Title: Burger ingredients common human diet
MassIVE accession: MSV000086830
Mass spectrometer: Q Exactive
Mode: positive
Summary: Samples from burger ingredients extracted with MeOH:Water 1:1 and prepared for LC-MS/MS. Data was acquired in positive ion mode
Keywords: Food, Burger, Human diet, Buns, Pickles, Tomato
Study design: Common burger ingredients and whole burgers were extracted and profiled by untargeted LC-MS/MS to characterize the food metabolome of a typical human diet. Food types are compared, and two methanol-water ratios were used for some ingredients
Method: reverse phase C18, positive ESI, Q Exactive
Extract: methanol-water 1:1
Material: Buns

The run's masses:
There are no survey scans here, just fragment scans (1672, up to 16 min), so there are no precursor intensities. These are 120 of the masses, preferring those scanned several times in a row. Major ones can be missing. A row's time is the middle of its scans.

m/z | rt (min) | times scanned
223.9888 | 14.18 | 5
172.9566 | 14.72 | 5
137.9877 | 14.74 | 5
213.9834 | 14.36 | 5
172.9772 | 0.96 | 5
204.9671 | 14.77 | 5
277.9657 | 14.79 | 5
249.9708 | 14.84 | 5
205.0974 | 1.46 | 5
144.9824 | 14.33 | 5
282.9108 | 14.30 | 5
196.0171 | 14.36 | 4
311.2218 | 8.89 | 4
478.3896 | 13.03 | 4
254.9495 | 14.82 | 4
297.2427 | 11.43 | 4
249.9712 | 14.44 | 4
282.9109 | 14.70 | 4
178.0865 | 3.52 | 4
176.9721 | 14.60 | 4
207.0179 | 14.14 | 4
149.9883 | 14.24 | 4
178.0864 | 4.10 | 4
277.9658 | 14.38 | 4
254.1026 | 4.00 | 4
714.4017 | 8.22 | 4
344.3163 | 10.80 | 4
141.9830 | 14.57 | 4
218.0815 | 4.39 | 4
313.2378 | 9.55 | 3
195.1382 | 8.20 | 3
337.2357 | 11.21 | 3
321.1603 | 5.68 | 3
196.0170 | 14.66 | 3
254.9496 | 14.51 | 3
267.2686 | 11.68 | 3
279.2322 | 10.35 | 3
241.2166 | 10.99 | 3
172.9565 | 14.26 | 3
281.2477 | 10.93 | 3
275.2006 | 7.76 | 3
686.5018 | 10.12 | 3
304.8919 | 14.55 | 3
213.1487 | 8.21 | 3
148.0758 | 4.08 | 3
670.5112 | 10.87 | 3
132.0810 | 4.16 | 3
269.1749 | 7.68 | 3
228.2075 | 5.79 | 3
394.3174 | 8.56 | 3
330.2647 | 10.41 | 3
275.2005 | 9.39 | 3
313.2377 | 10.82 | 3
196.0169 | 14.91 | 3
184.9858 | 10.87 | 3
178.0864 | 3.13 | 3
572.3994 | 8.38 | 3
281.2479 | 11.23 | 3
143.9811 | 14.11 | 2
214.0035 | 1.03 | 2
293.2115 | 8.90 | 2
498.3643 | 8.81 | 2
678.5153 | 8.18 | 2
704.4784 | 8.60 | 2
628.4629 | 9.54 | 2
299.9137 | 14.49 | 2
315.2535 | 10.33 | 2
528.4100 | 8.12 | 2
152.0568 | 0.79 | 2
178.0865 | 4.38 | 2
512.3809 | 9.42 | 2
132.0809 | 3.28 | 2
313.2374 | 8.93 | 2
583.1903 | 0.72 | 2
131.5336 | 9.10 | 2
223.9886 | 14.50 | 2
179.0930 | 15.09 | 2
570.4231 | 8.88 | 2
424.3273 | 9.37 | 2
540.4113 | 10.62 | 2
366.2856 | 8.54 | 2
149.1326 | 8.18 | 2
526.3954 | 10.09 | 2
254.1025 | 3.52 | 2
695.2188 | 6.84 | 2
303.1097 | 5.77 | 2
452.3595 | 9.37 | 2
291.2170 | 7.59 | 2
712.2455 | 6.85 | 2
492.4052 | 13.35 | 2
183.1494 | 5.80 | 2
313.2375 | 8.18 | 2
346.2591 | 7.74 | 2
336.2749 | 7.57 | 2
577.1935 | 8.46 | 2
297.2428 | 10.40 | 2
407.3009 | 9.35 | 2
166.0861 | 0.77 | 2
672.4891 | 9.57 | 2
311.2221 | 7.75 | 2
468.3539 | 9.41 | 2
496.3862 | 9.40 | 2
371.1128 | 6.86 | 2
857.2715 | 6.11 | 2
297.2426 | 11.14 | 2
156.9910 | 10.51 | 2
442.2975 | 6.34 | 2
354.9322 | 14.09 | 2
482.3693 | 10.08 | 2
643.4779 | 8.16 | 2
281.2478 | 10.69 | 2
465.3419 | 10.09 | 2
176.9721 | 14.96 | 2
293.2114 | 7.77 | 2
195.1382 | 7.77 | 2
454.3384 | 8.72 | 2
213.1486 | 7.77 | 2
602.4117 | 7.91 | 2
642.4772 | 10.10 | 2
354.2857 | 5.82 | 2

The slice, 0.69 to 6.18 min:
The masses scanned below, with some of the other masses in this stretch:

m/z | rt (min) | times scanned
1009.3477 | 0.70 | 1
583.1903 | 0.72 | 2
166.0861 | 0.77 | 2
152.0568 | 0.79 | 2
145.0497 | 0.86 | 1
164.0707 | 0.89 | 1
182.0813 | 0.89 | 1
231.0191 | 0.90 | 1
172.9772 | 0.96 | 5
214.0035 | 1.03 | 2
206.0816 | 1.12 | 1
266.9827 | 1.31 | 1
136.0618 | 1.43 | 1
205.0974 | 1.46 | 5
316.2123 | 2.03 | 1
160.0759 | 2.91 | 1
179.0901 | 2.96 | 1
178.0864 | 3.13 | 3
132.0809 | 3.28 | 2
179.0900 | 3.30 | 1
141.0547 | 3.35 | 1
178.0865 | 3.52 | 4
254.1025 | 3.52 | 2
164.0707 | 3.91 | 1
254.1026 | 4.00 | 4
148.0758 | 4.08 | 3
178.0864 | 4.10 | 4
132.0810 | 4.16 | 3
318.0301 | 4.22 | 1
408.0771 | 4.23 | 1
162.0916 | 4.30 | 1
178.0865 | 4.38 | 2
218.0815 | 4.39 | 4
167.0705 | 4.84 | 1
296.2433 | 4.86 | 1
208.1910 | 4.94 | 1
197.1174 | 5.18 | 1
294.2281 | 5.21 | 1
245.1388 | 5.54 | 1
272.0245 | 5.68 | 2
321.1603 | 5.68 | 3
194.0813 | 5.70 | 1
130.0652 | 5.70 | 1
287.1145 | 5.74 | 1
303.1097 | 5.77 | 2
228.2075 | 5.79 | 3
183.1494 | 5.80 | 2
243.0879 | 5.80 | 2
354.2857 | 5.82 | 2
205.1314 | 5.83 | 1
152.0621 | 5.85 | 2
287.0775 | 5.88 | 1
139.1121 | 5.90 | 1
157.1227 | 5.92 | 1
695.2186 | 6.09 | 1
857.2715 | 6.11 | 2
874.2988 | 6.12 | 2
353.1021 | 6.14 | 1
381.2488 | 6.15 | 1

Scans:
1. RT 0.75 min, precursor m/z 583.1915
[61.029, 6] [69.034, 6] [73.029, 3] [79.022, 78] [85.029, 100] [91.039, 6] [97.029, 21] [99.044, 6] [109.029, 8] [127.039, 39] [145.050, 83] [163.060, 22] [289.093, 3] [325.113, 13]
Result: Small ions: 163.060 C6H11O5+, 145.050 C6H9O4+, 127.039 C6H7O3+, 97.029 C5H5O2+, 85.029 C4H5O2+.

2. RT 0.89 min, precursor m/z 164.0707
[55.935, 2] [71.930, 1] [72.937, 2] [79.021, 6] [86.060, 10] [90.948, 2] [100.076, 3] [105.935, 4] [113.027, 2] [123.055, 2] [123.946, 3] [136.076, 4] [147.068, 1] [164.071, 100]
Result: Mass differences fit CO to 136.076. C9H10NO2+; most likely C9H9NO2 as [M+H]+. No structure assigned.

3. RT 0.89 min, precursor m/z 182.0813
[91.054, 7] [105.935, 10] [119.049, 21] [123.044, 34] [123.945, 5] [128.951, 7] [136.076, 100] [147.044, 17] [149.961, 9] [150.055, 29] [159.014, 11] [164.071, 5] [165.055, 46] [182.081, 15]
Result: C9H11NO3, [M+H]+: Tyrosine or an isomer (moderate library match). NC(Cc1ccc(O)cc1)C(=O)O

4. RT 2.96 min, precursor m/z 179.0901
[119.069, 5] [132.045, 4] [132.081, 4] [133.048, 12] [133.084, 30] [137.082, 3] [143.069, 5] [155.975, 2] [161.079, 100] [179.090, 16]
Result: Mass differences fit H2O to 161.079, CH2O2 to 133.084, C2H6O to 133.048. The ion is C10H12NO2+. The selected precursor is its M+1 isotope peak.

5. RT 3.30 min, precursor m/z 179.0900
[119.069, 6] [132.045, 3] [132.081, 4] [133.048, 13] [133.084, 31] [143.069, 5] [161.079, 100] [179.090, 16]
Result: Mass differences fit H2O to 161.079, CH2O2 to 133.084, C2H6O to 133.048. The ion is C10H12NO2+. The selected precursor is its M+1 isotope peak.

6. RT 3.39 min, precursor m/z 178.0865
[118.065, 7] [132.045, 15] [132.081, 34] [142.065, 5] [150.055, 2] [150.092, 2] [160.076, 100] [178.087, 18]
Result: C10H12NO2+; most likely C10H11NO2 as [M+H]+. No structure assigned. Estimated probability 0.90.
Candidates for C10H11NO2 [M+H]+, with the chance of each:
- 3-(2-hydroxyethyl)-1,3-dihydroindol-2-one, O=C1Nc2ccccc2C1CCO, p=9%
- 3-hydroxy-1,3,4,5-tetrahydro-1-benzazepin-2-one, O=C1Nc2ccccc2CCC1O, p=8%
- 3a-Hydroxyfuroindoline, OC12CCOC1Nc1ccccc12, p=4%
- CC1c2ccccc2NC(=O)C1O (in silico), p=3%
- none of these, p=76%

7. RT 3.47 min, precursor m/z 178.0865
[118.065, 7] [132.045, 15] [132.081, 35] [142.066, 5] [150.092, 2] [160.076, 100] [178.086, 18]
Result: C10H12NO2+; most likely C10H11NO2 as [M+H]+. No structure assigned. Estimated probability 0.90.
Candidates for C10H11NO2 [M+H]+, with the chance of each:
- 3-(2-hydroxyethyl)-1,3-dihydroindol-2-one, O=C1Nc2ccccc2C1CCO, p=9%
- 3-hydroxy-1,3,4,5-tetrahydro-1-benzazepin-2-one, O=C1Nc2ccccc2CCC1O, p=8%
- 3a-Hydroxyfuroindoline, OC12CCOC1Nc1ccccc12, p=4%
- CC1c2ccccc2NC(=O)C1O (in silico), p=3%
- none of these, p=76%

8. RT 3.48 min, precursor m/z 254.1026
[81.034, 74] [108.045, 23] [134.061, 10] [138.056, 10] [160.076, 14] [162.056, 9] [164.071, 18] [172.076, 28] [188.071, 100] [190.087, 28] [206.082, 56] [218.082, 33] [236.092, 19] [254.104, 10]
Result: C12H16NO5+; most likely C12H15NO5 as [M+H]+. No structure assigned. Estimated probability 0.71.
Candidates for C12H15NO5 [M+H]+, with the chance of each:
- O=Cc1ccc2n1CC1(CC(O)C(CO)O1)OC2, p=27%
- O=Cc1ccc2n1CC1(CC(O)C(O)CO1)OC2, p=15%
- O=Cc1ccc2n1CC1(CC2)OC(O)C(CO)O1, p=5%
- none of these, p=53%

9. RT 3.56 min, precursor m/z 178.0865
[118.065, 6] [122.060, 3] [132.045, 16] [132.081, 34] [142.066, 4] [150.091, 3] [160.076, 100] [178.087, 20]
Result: C10H12NO2+; most likely C10H11NO2 as [M+H]+. No structure assigned. Estimated probability 0.90.
Candidates for C10H11NO2 [M+H]+, with the chance of each:
- 3-(2-hydroxyethyl)-1,3-dihydroindol-2-one, O=C1Nc2ccccc2C1CCO, p=9%
- 3-hydroxy-1,3,4,5-tetrahydro-1-benzazepin-2-one, O=C1Nc2ccccc2CCC1O, p=8%
- 3a-Hydroxyfuroindoline, OC12CCOC1Nc1ccccc12, p=4%
- CC1c2ccccc2NC(=O)C1O (in silico), p=3%
- none of these, p=76%

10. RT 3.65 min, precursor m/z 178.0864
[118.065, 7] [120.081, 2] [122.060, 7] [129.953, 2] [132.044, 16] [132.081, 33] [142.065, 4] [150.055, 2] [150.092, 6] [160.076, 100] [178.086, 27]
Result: C10H12NO2+; most likely C10H11NO2 as [M+H]+. No structure assigned. Estimated probability 0.90.
Candidates for C10H11NO2 [M+H]+, with the chance of each:
- 3-(2-hydroxyethyl)-1,3-dihydroindol-2-one, O=C1Nc2ccccc2C1CCO, p=9%
- 3-hydroxy-1,3,4,5-tetrahydro-1-benzazepin-2-one, O=C1Nc2ccccc2CCC1O, p=8%
- 3a-Hydroxyfuroindoline, OC12CCOC1Nc1ccccc12, p=4%
- CC1c2ccccc2NC(=O)C1O (in silico), p=3%
- none of these, p=76%

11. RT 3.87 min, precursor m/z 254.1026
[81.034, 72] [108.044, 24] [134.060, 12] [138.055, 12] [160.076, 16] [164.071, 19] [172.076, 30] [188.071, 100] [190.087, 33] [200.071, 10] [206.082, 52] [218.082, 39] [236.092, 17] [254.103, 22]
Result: C12H16NO5+; most likely C12H15NO5 as [M+H]+. No structure assigned. Estimated probability 0.71.
Candidates for C12H15NO5 [M+H]+, with the chance of each:
- O=Cc1ccc2n1CC1(CC(O)C(CO)O1)OC2, p=27%
- O=Cc1ccc2n1CC1(CC(O)C(O)CO1)OC2, p=15%
- O=Cc1ccc2n1CC1(CC2)OC(O)C(CO)O1, p=5%
- none of these, p=53%

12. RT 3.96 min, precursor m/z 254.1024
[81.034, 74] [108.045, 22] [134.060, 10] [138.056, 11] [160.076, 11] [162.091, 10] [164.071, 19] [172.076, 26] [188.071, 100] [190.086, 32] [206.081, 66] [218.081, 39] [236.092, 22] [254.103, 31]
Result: C12H16NO5+; most likely C12H15NO5 as [M+H]+. No structure assigned. Estimated probability 0.71.
Candidates for C12H15NO5 [M+H]+, with the chance of each:
- O=Cc1ccc2n1CC1(CC(O)C(CO)O1)OC2, p=27%
- O=Cc1ccc2n1CC1(CC(O)C(O)CO1)OC2, p=15%
- O=Cc1ccc2n1CC1(CC2)OC(O)C(CO)O1, p=5%
- none of these, p=53%

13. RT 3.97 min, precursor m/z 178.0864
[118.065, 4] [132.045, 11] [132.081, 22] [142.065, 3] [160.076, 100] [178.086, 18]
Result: C10H12NO2+; most likely C10H11NO2 as [M+H]+. No structure assigned. Estimated probability 0.90.
Candidates for C10H11NO2 [M+H]+, with the chance of each:
- 3-(2-hydroxyethyl)-1,3-dihydroindol-2-one, O=C1Nc2ccccc2C1CCO, p=9%
- 3-hydroxy-1,3,4,5-tetrahydro-1-benzazepin-2-one, O=C1Nc2ccccc2CCC1O, p=8%
- 3a-Hydroxyfuroindoline, OC12CCOC1Nc1ccccc12, p=4%
- CC1c2ccccc2NC(=O)C1O (in silico), p=3%
- none of these, p=76%

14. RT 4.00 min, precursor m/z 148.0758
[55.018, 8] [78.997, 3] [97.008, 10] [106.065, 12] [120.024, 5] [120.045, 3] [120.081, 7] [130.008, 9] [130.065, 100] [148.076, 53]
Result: C9H10NO+; most likely C9H9NO as [M+H]+. No structure assigned. Estimated probability 0.75.

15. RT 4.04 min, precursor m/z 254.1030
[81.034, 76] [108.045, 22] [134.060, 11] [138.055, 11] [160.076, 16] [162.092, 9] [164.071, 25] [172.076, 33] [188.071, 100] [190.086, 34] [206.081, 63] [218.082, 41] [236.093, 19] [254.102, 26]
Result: C12H16NO5+; most likely C12H15NO5 as [M+H]+. No structure assigned. Estimated probability 0.71.
Candidates for C12H15NO5 [M+H]+, with the chance of each:
- O=Cc1ccc2n1CC1(CC(O)C(CO)O1)OC2, p=27%
- O=Cc1ccc2n1CC1(CC(O)C(O)CO1)OC2, p=15%
- O=Cc1ccc2n1CC1(CC2)OC(O)C(CO)O1, p=5%
- none of these, p=53%

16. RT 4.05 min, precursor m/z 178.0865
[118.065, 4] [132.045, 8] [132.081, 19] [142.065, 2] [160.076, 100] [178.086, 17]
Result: C10H12NO2+; most likely C10H11NO2 as [M+H]+. No structure assigned. Estimated probability 0.90.
Candidates for C10H11NO2 [M+H]+, with the chance of each:
- 3-(2-hydroxyethyl)-1,3-dihydroindol-2-one, O=C1Nc2ccccc2C1CCO, p=9%
- 3-hydroxy-1,3,4,5-tetrahydro-1-benzazepin-2-one, O=C1Nc2ccccc2CCC1O, p=8%
- 3a-Hydroxyfuroindoline, OC12CCOC1Nc1ccccc12, p=4%
- CC1c2ccccc2NC(=O)C1O (in silico), p=3%
- none of these, p=76%

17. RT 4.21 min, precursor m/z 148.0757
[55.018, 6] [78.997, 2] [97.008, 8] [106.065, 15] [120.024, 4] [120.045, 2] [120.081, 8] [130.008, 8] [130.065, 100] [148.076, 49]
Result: C9H10NO+; most likely C9H9NO as [M+H]+. No structure assigned. Estimated probability 0.75.

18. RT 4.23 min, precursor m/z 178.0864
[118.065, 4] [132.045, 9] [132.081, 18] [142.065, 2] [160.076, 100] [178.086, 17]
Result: C10H12NO2+; most likely C10H11NO2 as [M+H]+. No structure assigned. Estimated probability 0.90.
Candidates for C10H11NO2 [M+H]+, with the chance of each:
- 3-(2-hydroxyethyl)-1,3-dihydroindol-2-one, O=C1Nc2ccccc2C1CCO, p=9%
- 3-hydroxy-1,3,4,5-tetrahydro-1-benzazepin-2-one, O=C1Nc2ccccc2CCC1O, p=8%
- 3a-Hydroxyfuroindoline, OC12CCOC1Nc1ccccc12, p=4%
- CC1c2ccccc2NC(=O)C1O (in silico), p=3%
- none of these, p=76%

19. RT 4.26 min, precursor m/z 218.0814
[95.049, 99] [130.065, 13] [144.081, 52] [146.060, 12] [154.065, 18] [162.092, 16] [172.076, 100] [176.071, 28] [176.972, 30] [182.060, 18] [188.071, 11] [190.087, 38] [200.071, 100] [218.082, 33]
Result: The ion is C12H12NO3+. Estimated probability 0.99.

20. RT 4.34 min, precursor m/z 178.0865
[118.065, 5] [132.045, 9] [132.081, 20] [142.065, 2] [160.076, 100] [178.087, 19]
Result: C10H12NO2+; most likely C10H11NO2 as [M+H]+. No structure assigned. Estimated probability 0.90.
Candidates for C10H11NO2 [M+H]+, with the chance of each:
- 3-(2-hydroxyethyl)-1,3-dihydroindol-2-one, O=C1Nc2ccccc2C1CCO, p=9%
- 3-hydroxy-1,3,4,5-tetrahydro-1-benzazepin-2-one, O=C1Nc2ccccc2CCC1O, p=8%
- 3a-Hydroxyfuroindoline, OC12CCOC1Nc1ccccc12, p=4%
- CC1c2ccccc2NC(=O)C1O (in silico), p=3%
- none of these, p=76%

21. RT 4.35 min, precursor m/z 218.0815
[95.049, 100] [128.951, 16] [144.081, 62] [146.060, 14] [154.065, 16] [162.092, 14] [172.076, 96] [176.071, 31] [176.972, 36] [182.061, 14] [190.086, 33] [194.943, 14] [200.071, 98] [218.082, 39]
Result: The ion is C12H12NO3+. Estimated probability 0.99.

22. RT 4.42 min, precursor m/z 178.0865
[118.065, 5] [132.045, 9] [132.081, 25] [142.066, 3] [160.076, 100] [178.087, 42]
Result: C10H12NO2+; most likely C10H11NO2 as [M+H]+. No structure assigned. Estimated probability 0.90.
Candidates for C10H11NO2 [M+H]+, with the chance of each:
- 3-(2-hydroxyethyl)-1,3-dihydroindol-2-one, O=C1Nc2ccccc2C1CCO, p=9%
- 3-hydroxy-1,3,4,5-tetrahydro-1-benzazepin-2-one, O=C1Nc2ccccc2CCC1O, p=8%
- 3a-Hydroxyfuroindoline, OC12CCOC1Nc1ccccc12, p=4%
- CC1c2ccccc2NC(=O)C1O (in silico), p=3%
- none of these, p=76%

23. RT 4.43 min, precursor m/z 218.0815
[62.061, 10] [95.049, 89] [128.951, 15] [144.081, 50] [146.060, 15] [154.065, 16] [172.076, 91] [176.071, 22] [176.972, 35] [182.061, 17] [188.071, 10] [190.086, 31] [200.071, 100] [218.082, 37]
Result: The ion is C12H12NO3+. Estimated probability 0.99.

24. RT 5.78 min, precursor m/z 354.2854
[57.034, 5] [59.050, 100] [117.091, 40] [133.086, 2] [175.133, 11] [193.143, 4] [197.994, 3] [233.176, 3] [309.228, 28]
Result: C17H40NO6+; most likely C17H36O6 as [M+NH4]+. No structure assigned. Estimated probability 0.97.
Candidates for C17H36O6 [M+NH4]+, with the chance of each:
- CCOCC(C)OCC(C)OCC(C)OCC(C)OCC(C)O, p=46%
- CCOC(C)COC(C)COC(C)COC(C)COC(C)CO, p=29%
- none of these, p=25%

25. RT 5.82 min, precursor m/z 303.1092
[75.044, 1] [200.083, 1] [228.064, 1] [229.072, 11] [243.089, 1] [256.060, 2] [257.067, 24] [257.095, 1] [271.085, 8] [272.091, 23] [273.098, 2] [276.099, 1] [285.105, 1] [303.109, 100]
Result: Formula only (level 4): C14H14N4O4, [M+H]+.

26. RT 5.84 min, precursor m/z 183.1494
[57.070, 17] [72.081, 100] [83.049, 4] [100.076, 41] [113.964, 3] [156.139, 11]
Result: The ion is C10H19N2O+. Estimated probability 1.00.

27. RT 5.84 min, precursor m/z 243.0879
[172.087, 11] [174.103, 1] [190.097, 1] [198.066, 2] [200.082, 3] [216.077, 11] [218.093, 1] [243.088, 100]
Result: lumichrome, C12H10N4O2, [M+H]+, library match (level 2). SMILES Cc1cc2nc3nc(O)nc(O)c3nc2cc1C

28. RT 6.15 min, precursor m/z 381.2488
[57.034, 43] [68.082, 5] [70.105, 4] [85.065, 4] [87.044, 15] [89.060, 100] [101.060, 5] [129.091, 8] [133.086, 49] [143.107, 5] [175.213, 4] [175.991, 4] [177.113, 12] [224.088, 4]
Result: Tentative composition C18H37O8+. Estimated probability 0.87.

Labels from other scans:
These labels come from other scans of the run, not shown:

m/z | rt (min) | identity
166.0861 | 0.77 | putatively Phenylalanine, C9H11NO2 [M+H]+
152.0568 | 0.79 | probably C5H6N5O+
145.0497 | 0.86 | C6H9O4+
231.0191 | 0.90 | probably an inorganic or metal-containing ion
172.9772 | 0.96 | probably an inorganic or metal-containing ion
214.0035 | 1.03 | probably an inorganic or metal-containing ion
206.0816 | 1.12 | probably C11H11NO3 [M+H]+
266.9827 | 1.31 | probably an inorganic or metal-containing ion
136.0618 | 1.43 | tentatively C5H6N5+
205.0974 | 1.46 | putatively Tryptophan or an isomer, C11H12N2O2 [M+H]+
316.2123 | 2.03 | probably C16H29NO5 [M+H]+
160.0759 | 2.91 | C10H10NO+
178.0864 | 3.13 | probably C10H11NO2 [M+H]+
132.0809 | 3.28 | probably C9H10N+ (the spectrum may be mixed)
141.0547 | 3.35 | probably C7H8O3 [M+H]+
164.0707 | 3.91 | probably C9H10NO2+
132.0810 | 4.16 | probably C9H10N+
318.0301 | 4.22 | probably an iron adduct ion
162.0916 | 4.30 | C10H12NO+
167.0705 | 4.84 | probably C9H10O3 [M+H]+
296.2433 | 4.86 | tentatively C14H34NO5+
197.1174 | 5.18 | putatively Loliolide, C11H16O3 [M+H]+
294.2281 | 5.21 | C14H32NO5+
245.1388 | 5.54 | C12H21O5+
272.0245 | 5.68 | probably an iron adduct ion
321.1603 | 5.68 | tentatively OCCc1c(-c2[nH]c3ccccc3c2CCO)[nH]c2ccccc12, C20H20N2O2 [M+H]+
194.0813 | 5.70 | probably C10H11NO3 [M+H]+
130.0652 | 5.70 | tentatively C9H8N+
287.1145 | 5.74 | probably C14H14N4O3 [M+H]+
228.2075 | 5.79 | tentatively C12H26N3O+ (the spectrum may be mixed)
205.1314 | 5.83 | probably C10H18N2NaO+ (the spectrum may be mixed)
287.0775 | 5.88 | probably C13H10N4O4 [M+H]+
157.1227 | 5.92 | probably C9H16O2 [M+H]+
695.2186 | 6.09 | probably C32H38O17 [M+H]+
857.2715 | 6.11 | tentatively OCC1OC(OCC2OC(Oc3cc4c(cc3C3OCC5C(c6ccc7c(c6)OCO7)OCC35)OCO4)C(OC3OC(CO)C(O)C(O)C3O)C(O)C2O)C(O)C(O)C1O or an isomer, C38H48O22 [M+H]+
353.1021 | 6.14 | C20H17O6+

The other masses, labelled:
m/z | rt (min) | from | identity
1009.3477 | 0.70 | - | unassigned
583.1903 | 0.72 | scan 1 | unassigned
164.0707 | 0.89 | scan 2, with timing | probably [M+H-H2O]+ of the molecule that gives 182.0813 (tentatively Tyrosine or an isomer)
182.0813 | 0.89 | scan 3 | tentatively Tyrosine or an isomer, C9H11NO3 [M+H]+
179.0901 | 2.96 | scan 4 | perhaps an isotope peak of C10H12NO2+
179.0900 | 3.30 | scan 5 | perhaps an isotope peak of C10H12NO2+
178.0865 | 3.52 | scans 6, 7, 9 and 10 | probably C10H11NO2 [M+H]+
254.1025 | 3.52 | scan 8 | probably C12H15NO5 [M+H]+
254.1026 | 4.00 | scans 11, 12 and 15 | probably C12H15NO5 [M+H]+
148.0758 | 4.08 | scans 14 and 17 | probably C9H9NO [M+H]+
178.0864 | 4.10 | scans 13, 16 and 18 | probably C10H11NO2 [M+H]+
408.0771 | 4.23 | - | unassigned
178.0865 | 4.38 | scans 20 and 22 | probably C10H11NO2 [M+H]+
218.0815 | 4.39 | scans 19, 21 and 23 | C12H12NO3+
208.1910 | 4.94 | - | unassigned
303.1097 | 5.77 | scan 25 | probably C14H14N4O4 [M+H]+
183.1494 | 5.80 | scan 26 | C10H19N2O+
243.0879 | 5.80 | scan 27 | putatively lumichrome, C12H10N4O2 [M+H]+
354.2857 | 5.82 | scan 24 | probably C17H36O6 [M+NH4]+
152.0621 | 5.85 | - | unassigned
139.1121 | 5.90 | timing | probably [M+H-H2O]+ of the molecule that gives 157.1227 (C9H16O2)
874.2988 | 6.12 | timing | probably [M+NH4]+ of the molecule that gives 857.2715 (C38H48O22)
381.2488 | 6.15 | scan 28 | tentatively C18H37O8+

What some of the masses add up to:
- At 0.89 min, 2 masses probably come from one molecule, tentatively Tyrosine or an isomer (C9H11NO3): 182.0813 [M+H]+ and 164.0707 [M+H-H2O]+.
- At 5.92 min, 2 masses probably come from one molecule, C9H16O2: 157.1227 [M+H]+ and 139.1121 [M+H-H2O]+.
- At 6.11 min, 2 masses probably come from one molecule, tentatively OCC1OC(OCC2OC(Oc3cc4c(cc3C3OCC5C(c6ccc7c(c6)OCO7)OCC35)OCO4)C(OC3OC(CO)C(O)C(O)C3O)C(O)C2O)C(O)C(O)C1O or an isomer (C38H48O22): 857.2715 [M+H]+ and 874.2988 [M+NH4]+.